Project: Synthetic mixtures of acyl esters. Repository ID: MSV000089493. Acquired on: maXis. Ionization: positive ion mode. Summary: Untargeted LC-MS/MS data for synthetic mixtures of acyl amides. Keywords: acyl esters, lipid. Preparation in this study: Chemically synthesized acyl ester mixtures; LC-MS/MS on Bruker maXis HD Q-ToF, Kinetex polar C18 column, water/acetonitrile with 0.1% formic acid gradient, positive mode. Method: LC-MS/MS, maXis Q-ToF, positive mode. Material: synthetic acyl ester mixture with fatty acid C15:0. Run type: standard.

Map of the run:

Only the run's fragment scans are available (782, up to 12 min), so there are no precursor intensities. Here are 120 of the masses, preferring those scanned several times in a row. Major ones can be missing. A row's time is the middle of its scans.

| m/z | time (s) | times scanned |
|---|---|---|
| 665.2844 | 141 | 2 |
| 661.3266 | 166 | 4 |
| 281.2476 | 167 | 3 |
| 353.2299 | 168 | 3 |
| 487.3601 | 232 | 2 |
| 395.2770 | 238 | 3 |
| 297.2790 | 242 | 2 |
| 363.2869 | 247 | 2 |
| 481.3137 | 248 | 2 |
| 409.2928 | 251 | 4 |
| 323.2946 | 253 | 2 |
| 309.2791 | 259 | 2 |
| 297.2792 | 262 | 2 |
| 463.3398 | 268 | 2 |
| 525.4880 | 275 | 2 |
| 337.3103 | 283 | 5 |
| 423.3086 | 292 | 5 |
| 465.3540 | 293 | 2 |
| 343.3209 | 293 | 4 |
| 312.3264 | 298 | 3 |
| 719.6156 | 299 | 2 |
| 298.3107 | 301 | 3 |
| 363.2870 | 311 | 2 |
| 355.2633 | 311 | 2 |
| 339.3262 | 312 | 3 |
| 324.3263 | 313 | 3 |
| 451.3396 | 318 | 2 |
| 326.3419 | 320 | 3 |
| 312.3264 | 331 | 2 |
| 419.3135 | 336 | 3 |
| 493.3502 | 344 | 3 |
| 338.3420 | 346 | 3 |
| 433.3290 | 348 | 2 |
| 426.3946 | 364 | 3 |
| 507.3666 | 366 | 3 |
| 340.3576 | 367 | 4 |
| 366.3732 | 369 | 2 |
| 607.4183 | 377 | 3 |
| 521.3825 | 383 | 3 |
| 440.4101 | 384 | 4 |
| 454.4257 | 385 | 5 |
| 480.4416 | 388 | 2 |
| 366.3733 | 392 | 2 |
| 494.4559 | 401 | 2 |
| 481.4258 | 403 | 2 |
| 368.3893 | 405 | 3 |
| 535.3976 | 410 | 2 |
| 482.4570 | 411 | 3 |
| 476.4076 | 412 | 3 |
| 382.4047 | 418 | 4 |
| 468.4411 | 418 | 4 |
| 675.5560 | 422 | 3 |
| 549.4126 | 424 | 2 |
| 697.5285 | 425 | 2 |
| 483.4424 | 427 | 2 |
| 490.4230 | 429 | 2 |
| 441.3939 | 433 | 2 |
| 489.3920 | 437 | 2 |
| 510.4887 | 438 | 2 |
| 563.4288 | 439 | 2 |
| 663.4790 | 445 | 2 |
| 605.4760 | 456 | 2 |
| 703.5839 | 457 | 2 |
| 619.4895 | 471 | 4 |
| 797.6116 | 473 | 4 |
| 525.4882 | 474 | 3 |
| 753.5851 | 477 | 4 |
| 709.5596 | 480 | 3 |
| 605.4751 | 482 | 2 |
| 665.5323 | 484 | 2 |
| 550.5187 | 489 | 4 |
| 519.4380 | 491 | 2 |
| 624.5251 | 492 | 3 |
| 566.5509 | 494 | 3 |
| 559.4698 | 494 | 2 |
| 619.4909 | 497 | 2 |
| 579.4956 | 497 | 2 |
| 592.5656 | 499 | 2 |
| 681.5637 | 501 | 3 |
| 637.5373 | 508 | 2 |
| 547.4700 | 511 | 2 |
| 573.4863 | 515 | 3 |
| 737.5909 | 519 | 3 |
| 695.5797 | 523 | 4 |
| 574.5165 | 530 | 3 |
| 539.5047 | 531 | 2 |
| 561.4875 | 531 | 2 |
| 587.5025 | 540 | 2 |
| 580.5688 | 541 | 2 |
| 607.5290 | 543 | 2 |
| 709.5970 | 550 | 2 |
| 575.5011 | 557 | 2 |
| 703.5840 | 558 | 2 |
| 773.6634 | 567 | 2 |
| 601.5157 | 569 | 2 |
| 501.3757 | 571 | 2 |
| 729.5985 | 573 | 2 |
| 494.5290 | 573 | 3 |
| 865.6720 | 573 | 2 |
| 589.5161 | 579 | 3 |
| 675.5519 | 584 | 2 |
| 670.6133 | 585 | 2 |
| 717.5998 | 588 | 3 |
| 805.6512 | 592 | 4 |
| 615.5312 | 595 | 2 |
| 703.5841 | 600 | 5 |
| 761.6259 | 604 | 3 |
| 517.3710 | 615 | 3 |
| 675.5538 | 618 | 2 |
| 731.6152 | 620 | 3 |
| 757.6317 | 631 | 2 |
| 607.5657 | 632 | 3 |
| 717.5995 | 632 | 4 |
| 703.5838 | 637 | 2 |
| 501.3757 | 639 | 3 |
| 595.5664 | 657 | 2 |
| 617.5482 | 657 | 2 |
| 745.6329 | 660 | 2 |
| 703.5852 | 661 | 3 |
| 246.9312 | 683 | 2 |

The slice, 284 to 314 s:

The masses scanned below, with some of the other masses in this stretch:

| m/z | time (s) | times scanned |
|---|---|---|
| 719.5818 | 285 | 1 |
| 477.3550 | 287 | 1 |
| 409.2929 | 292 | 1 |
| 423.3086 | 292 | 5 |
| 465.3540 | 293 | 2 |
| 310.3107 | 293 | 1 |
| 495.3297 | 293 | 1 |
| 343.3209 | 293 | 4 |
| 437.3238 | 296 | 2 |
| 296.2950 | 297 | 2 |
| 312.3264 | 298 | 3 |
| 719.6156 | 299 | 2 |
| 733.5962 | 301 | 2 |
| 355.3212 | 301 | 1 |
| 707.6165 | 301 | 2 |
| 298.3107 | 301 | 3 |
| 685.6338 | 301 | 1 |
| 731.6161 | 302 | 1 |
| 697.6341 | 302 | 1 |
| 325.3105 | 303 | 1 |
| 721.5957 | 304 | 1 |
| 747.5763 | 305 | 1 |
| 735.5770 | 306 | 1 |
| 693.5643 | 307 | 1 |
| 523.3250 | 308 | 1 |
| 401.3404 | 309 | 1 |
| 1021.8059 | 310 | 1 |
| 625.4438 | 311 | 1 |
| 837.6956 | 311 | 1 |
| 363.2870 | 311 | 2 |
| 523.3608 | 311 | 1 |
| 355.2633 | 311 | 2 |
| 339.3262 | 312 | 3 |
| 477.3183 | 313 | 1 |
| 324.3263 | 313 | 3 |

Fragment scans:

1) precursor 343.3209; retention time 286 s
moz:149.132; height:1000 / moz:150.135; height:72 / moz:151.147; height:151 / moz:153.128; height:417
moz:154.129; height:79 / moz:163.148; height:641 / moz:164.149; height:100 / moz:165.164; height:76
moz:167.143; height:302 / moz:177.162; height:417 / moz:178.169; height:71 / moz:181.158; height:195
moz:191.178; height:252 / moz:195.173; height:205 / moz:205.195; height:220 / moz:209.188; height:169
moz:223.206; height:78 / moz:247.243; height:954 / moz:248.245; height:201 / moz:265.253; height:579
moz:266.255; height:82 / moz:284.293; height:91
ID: Ion C21H43O3+, likely [M+H]+ of C21H42O3; structure open. (p = 0.99). Class: Fatty Acyls.
Peaks:
- 265.253 C18H33O+
- 247.243 C18H31+
- 181.158 C12H21O+
- 167.143 C11H19O+
- 165.164 C12H21+
- 163.148 C12H19+
- 153.128 C10H17O+
- 151.147 C11H19+
- 149.132 C11H17+

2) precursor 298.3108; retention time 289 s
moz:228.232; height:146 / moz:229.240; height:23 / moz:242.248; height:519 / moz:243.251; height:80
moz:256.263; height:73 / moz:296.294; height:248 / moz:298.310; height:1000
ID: Ion C19H40NO+, likely [M+H]+ of C19H39NO; structure open. (p = 0.96).
Peaks:
- 298.310 C19H40NO+ precursor
- 256.263 C16H34NO+
- 242.248 C15H32NO+
- 228.232 C14H30NO+

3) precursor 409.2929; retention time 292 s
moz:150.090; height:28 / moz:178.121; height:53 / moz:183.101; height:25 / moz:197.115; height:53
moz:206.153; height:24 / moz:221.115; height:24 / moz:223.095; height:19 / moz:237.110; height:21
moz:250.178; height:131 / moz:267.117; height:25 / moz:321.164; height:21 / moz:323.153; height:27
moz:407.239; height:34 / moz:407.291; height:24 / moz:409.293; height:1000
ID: No annotation.

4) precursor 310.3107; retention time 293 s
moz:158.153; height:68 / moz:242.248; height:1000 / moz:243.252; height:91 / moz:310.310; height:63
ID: Ion formula C20H40NO+; adduct and structure open. (p = 0.99).
Peaks:
- 310.310 C20H40NO+ precursor
- 242.248 C15H32NO+
- 158.153 C9H20NO+

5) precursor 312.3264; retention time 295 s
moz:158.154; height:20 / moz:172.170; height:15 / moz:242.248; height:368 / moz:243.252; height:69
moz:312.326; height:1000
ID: Tentatively amylamine-C15:0, CCCCCCCCCCCCCCC(=O)NCCCCC or a related isomer (C20H41NO, [M+H]+). (p = 0.53). Class: Fatty Acyls.
Peaks:
- 312.326 C20H42NO+ precursor
- 242.248 C15H32NO+
- 172.170 C10H22NO+
- 158.154 C9H20NO+

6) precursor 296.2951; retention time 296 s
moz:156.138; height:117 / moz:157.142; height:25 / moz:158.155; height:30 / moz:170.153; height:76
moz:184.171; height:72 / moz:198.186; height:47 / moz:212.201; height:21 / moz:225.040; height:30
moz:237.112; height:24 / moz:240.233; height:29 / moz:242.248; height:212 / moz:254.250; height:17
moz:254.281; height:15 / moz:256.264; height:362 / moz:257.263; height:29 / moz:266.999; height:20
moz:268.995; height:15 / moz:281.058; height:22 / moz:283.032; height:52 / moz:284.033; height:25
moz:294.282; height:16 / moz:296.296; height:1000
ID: Tentatively amylamine-C14:1, CCCCC=CCCCCCCCC(=O)NCCCCC or a related isomer (C19H37NO, [M+H]+). A better scan would help confirm this. (p = 0.64).
Peaks:
- 296.296 C19H38NO+ precursor
- 256.264 C16H34NO+
- 242.248 C15H32NO+
- 240.233 C15H30NO+
- 212.201 C13H26NO+
- 170.153 C10H20NO+
- 156.138 C9H18NO+

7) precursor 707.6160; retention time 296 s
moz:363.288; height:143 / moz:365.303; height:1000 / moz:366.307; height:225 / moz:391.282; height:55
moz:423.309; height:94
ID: Ion formula C42H84NaO6+; adduct and structure open. (p = 0.98).
Peaks:
- 423.309 C23H44NaO5+
- 365.303 C21H42NaO3+

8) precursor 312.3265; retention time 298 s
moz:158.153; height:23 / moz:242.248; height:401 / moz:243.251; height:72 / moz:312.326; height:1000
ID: Tentatively amylamine-C15:0, CCCCCCCCCCCCCCC(=O)NCCCCC or a related isomer (C20H41NO, [M+H]+). (p = 0.53). Class: Fatty Acyls.
Peaks:
- 312.326 C20H42NO+ precursor
- 242.248 C15H32NO+
- 158.153 C9H20NO+

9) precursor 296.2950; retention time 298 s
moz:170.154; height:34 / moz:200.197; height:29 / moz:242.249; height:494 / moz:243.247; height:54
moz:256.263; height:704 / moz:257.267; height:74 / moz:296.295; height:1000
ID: Ion formula C19H38NO+; adduct and structure open. (p = 0.99).
Peaks:
- 296.295 C19H38NO+ precursor
- 256.263 C16H34NO+
- 242.249 C15H32NO+
- 170.154 C10H20NO+

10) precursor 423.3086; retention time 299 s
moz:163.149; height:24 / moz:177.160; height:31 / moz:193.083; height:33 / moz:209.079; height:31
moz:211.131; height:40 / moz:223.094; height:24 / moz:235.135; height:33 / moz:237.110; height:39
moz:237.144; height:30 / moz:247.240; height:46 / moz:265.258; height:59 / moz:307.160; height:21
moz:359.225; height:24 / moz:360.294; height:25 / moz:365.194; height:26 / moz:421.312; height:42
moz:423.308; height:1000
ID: Ion formula C23H44NaO5+; adduct and structure open. This ion alone may not settle the call.

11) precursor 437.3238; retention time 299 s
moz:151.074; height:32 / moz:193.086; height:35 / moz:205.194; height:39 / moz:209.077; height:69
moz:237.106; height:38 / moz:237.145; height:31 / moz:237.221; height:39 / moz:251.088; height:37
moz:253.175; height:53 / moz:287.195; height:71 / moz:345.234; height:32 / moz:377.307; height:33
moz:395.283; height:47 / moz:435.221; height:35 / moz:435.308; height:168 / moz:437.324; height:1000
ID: Tentative composition C26H45O5+. A better scan would help confirm this.

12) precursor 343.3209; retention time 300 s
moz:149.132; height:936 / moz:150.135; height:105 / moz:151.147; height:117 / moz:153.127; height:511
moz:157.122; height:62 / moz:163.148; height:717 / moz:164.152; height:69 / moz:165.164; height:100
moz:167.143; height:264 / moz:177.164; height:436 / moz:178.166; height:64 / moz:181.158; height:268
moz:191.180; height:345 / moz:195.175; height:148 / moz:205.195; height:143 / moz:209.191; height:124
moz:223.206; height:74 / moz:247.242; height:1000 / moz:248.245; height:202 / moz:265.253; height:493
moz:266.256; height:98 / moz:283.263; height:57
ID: Ion C21H43O3+, likely [M+H]+ of C21H42O3; structure open. (p = 0.99). Class: Fatty Acyls.
Peaks:
- 283.263 C18H35O2+
- 265.253 C18H33O+
- 247.242 C18H31+
- 181.158 C12H21O+
- 177.164 C13H21+
- 167.143 C11H19O+
- 165.164 C12H21+
- 163.148 C12H19+
- 157.122 C9H17O2+
- 153.127 C10H17O+
- 151.147 C11H19+
- 149.132 C11H17+

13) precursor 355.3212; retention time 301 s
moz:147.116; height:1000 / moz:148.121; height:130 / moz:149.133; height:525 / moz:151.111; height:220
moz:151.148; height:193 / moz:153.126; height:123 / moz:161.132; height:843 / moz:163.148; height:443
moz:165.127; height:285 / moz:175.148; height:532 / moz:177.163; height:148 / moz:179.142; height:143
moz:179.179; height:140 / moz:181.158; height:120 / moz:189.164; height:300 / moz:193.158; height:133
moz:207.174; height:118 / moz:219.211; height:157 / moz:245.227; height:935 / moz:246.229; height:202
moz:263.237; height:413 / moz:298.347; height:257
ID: Ion C22H43O3+, likely [M+H]+ of C22H42O3; structure open. (p = 0.99). Class: Fatty Acyls.
Peaks:
- 193.158 C13H21O+
- 189.164 C14H21+
- 181.158 C12H21O+
- 179.179 C13H23+
- 179.142 C12H19O+
- 177.163 C13H21+
- 175.148 C13H19+
- 165.127 C11H17O+
- 163.148 C12H19+
- 161.132 C12H17+
- 151.148 C11H19+
- 151.111 C10H15O+
- 149.133 C11H17+
- 147.116 C11H15+

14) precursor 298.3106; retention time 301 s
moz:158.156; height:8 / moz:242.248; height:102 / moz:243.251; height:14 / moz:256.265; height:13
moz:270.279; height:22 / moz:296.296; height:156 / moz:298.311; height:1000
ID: Ion C19H40NO+, likely [M+H]+ of C19H39NO; structure open.

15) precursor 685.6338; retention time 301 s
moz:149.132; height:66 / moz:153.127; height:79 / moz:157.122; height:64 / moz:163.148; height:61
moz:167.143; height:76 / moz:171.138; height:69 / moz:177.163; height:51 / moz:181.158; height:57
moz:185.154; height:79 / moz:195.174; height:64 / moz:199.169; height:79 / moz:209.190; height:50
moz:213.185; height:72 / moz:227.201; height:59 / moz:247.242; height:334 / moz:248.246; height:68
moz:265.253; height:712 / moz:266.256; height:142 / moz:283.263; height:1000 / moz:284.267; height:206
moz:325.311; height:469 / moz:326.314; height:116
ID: Ion formula C42H85O6+; adduct and structure open. (p = 0.91). Class: Fatty Acyls.
Peaks:
- 325.311 C21H41O2+
- 283.263 C18H35O2+
- 265.253 C18H33O+
- 247.242 C18H31+
- 227.201 C14H27O2+
- 213.185 C13H25O2+
- 209.190 C14H25O+
- 199.169 C12H23O2+
- 195.174 C13H23O+
- 185.154 C11H21O2+
- 181.158 C12H21O+
- 177.163 C13H21+
- 171.138 C10H19O2+
- 167.143 C11H19O+
- 163.148 C12H19+
- 157.122 C9H17O2+
- 153.127 C10H17O+
- 149.132 C11H17+

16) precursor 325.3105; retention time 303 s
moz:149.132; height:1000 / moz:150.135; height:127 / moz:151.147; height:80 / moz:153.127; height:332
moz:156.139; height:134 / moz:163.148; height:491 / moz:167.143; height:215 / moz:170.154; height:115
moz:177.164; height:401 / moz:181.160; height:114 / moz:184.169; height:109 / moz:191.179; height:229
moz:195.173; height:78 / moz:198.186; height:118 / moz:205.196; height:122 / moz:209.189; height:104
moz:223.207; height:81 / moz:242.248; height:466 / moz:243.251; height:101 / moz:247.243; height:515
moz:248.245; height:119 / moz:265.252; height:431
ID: Ion C21H41O2+, likely [M+H]+ of C21H40O2; structure open. (p = 0.89). Class: Fatty Acyls.
Peaks:
- 265.252 C18H33O+
- 247.243 C18H31+
- 209.189 C14H25O+
- 181.160 C12H21O+
- 177.164 C13H21+
- 167.143 C11H19O+
- 163.148 C12H19+
- 153.127 C10H17O+
- 151.147 C11H19+
- 149.132 C11H17+

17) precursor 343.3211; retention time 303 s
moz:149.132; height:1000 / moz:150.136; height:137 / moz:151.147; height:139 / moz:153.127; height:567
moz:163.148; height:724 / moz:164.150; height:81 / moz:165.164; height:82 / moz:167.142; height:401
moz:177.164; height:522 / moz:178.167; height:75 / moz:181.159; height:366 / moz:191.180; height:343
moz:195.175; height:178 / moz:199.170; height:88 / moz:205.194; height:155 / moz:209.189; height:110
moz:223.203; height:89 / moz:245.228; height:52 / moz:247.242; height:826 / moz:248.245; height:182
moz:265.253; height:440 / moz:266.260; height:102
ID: Ion C21H43O3+, likely [M+H]+ of C21H42O3; structure open. (p = 0.99). Class: Fatty Acyls.
Peaks:
- 265.253 C18H33O+
- 247.242 C18H31+
- 199.170 C12H23O2+
- 181.159 C12H21O+
- 177.164 C13H21+
- 165.164 C12H21+
- 163.148 C12H19+
- 153.127 C10H17O+
- 149.132 C11H17+

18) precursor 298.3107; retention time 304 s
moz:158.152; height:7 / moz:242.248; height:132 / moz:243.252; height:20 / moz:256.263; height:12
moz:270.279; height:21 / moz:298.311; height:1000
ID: Tentatively N-butylpentadecanamide, CCCCCCCCCCCCCCC(=O)NCCCC or a related isomer (C19H39NO, [M+H]+). (p = 0.51).
Possible structures for C19H39NO [M+H]+ (probability):
- N-butylpentadecanamide, CCCCCCCCCCCCCCC(=O)NCCCC (0.35)
- not listed (0.65)
Peaks:
- 298.311 C19H40NO+ precursor
- 270.279 C17H36NO+
- 256.263 C16H34NO+
- 242.248 C15H32NO+

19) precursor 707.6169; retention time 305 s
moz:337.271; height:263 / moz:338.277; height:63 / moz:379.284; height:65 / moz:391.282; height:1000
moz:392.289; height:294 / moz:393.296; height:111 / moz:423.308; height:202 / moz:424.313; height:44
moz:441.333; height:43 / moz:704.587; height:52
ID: Ion formula C42H84NaO6+; adduct and structure open. A better scan would help confirm this. Much of the strong signal is not assigned to this ion.

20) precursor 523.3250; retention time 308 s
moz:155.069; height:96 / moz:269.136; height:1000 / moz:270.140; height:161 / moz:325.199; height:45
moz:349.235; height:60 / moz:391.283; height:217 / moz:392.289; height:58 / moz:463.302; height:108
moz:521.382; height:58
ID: Ion C27H48NaO8+, likely [M+Na]+ of C27H48O8; structure open. A better scan would help confirm this. (p = 0.86).
Possible structures for C27H48O8 [M+Na]+ (probability):
- 2,3-diacetyloxypropyl 12-acetyloxyoctadecanoate, CCCCCCC(CCCCCCCCCCC(=O)OCC(COC(C)=O)OC(C)=O)OC(C)=O (0.30)
- 1,3-diacetyloxypropan-2-yl 12-acetyloxyoctadecanoate, CCCCCCC(CCCCCCCCCCC(=O)OC(COC(C)=O)COC(C)=O)OC(C)=O (0.06)
- CCCCCCCC(CCCCCCCCCC(=O)OCC(COC(C)=O)OC(C)=O)OC(C)=O (0.05)
- 2,3-diacetyloxypropyl 3-acetyloxyoctadecanoate, CCCCCCCCCCCCCCCC(CC(=O)OCC(COC(C)=O)OC(C)=O)OC(C)=O (0.03)
- not listed (0.56)
Peaks:
- 463.302 C25H44NaO6+
- 349.235 C19H34NaO4+
- 325.199 C16H30NaO5+
- 269.136 C12H22NaO5+
- 155.069 C6H12NaO3+

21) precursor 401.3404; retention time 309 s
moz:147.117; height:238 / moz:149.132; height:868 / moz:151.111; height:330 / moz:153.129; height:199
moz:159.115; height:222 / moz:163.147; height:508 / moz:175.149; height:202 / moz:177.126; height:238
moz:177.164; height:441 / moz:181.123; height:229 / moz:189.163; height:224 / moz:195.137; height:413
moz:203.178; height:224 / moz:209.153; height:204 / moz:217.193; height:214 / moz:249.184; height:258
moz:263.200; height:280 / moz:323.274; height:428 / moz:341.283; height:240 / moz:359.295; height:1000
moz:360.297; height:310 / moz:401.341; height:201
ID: Formula candidates: C27H45O2+ 0.54. If C27H45O2+: fragments: 359.295 C24H39O2+, 341.283 C24H37O+, 323.274 C24H35+, 263.200 C17H27O2+, 249.184 C16H25O2+, 209.153 C13H21O2+, 203.178 C15H23+, 195.137 C12H19O2+, 189.163 C14H21+, 181.123 C11H17O2+, 177.164 C13H21+, 163.147 C12H19+, 151.111 C10H15O+, 149.132 C11H17+, 147.117 C11H15+.

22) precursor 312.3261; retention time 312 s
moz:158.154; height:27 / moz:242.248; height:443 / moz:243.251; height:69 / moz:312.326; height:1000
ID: Ion formula C20H42NO+; adduct and structure open. (p = 1.00). Class: Fatty Acyls.
Peaks:
- 312.326 C20H42NO+ precursor
- 242.248 C15H32NO+
- 158.154 C9H20NO+

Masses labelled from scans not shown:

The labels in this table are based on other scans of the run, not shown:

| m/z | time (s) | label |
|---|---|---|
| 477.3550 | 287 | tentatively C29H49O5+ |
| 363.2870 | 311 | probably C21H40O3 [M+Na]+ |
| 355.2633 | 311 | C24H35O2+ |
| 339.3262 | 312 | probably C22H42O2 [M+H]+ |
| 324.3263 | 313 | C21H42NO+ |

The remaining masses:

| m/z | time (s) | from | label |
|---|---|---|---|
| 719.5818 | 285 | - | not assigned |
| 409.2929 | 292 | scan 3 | not assigned |
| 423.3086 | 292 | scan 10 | probably C23H44NaO5+ |
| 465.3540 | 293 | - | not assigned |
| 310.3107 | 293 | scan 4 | C20H40NO+ |
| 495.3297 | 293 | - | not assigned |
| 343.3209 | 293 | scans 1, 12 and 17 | probably C21H42O3 [M+H]+ |
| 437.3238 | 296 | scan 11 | tentatively C26H45O5+ |
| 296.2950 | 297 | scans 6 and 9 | tentatively amylamine-C14:1 or an isomer, C19H37NO [M+H]+ |
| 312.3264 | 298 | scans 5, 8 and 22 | tentatively amylamine-C15:0 or an isomer, C20H41NO [M+H]+ |
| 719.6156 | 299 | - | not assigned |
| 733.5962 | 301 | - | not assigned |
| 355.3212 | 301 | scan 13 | probably C22H42O3 [M+H]+ |
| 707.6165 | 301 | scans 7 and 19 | C42H84NaO6+ |
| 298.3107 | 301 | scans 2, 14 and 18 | tentatively N-butylpentadecanamide or an isomer, C19H39NO [M+H]+ |
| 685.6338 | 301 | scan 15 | C42H85O6+ |
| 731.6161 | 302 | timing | probably [2M+Na]+ of the molecule that gives 355.3212 (C22H42O3) |
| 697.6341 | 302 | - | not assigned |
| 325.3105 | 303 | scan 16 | probably C21H40O2 [M+H]+ |
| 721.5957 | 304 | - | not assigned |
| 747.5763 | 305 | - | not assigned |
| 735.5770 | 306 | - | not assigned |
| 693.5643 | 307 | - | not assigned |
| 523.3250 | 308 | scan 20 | probably C27H48O8 [M+Na]+ |
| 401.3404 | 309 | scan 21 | not assigned |
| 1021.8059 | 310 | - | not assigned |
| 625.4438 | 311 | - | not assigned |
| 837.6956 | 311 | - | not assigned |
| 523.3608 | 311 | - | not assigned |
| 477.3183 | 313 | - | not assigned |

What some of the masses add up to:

- At 301 s, 2 masses probably come from one molecule, C22H42O3: 355.3212 [M+H]+ and 731.6161 [2M+Na]+.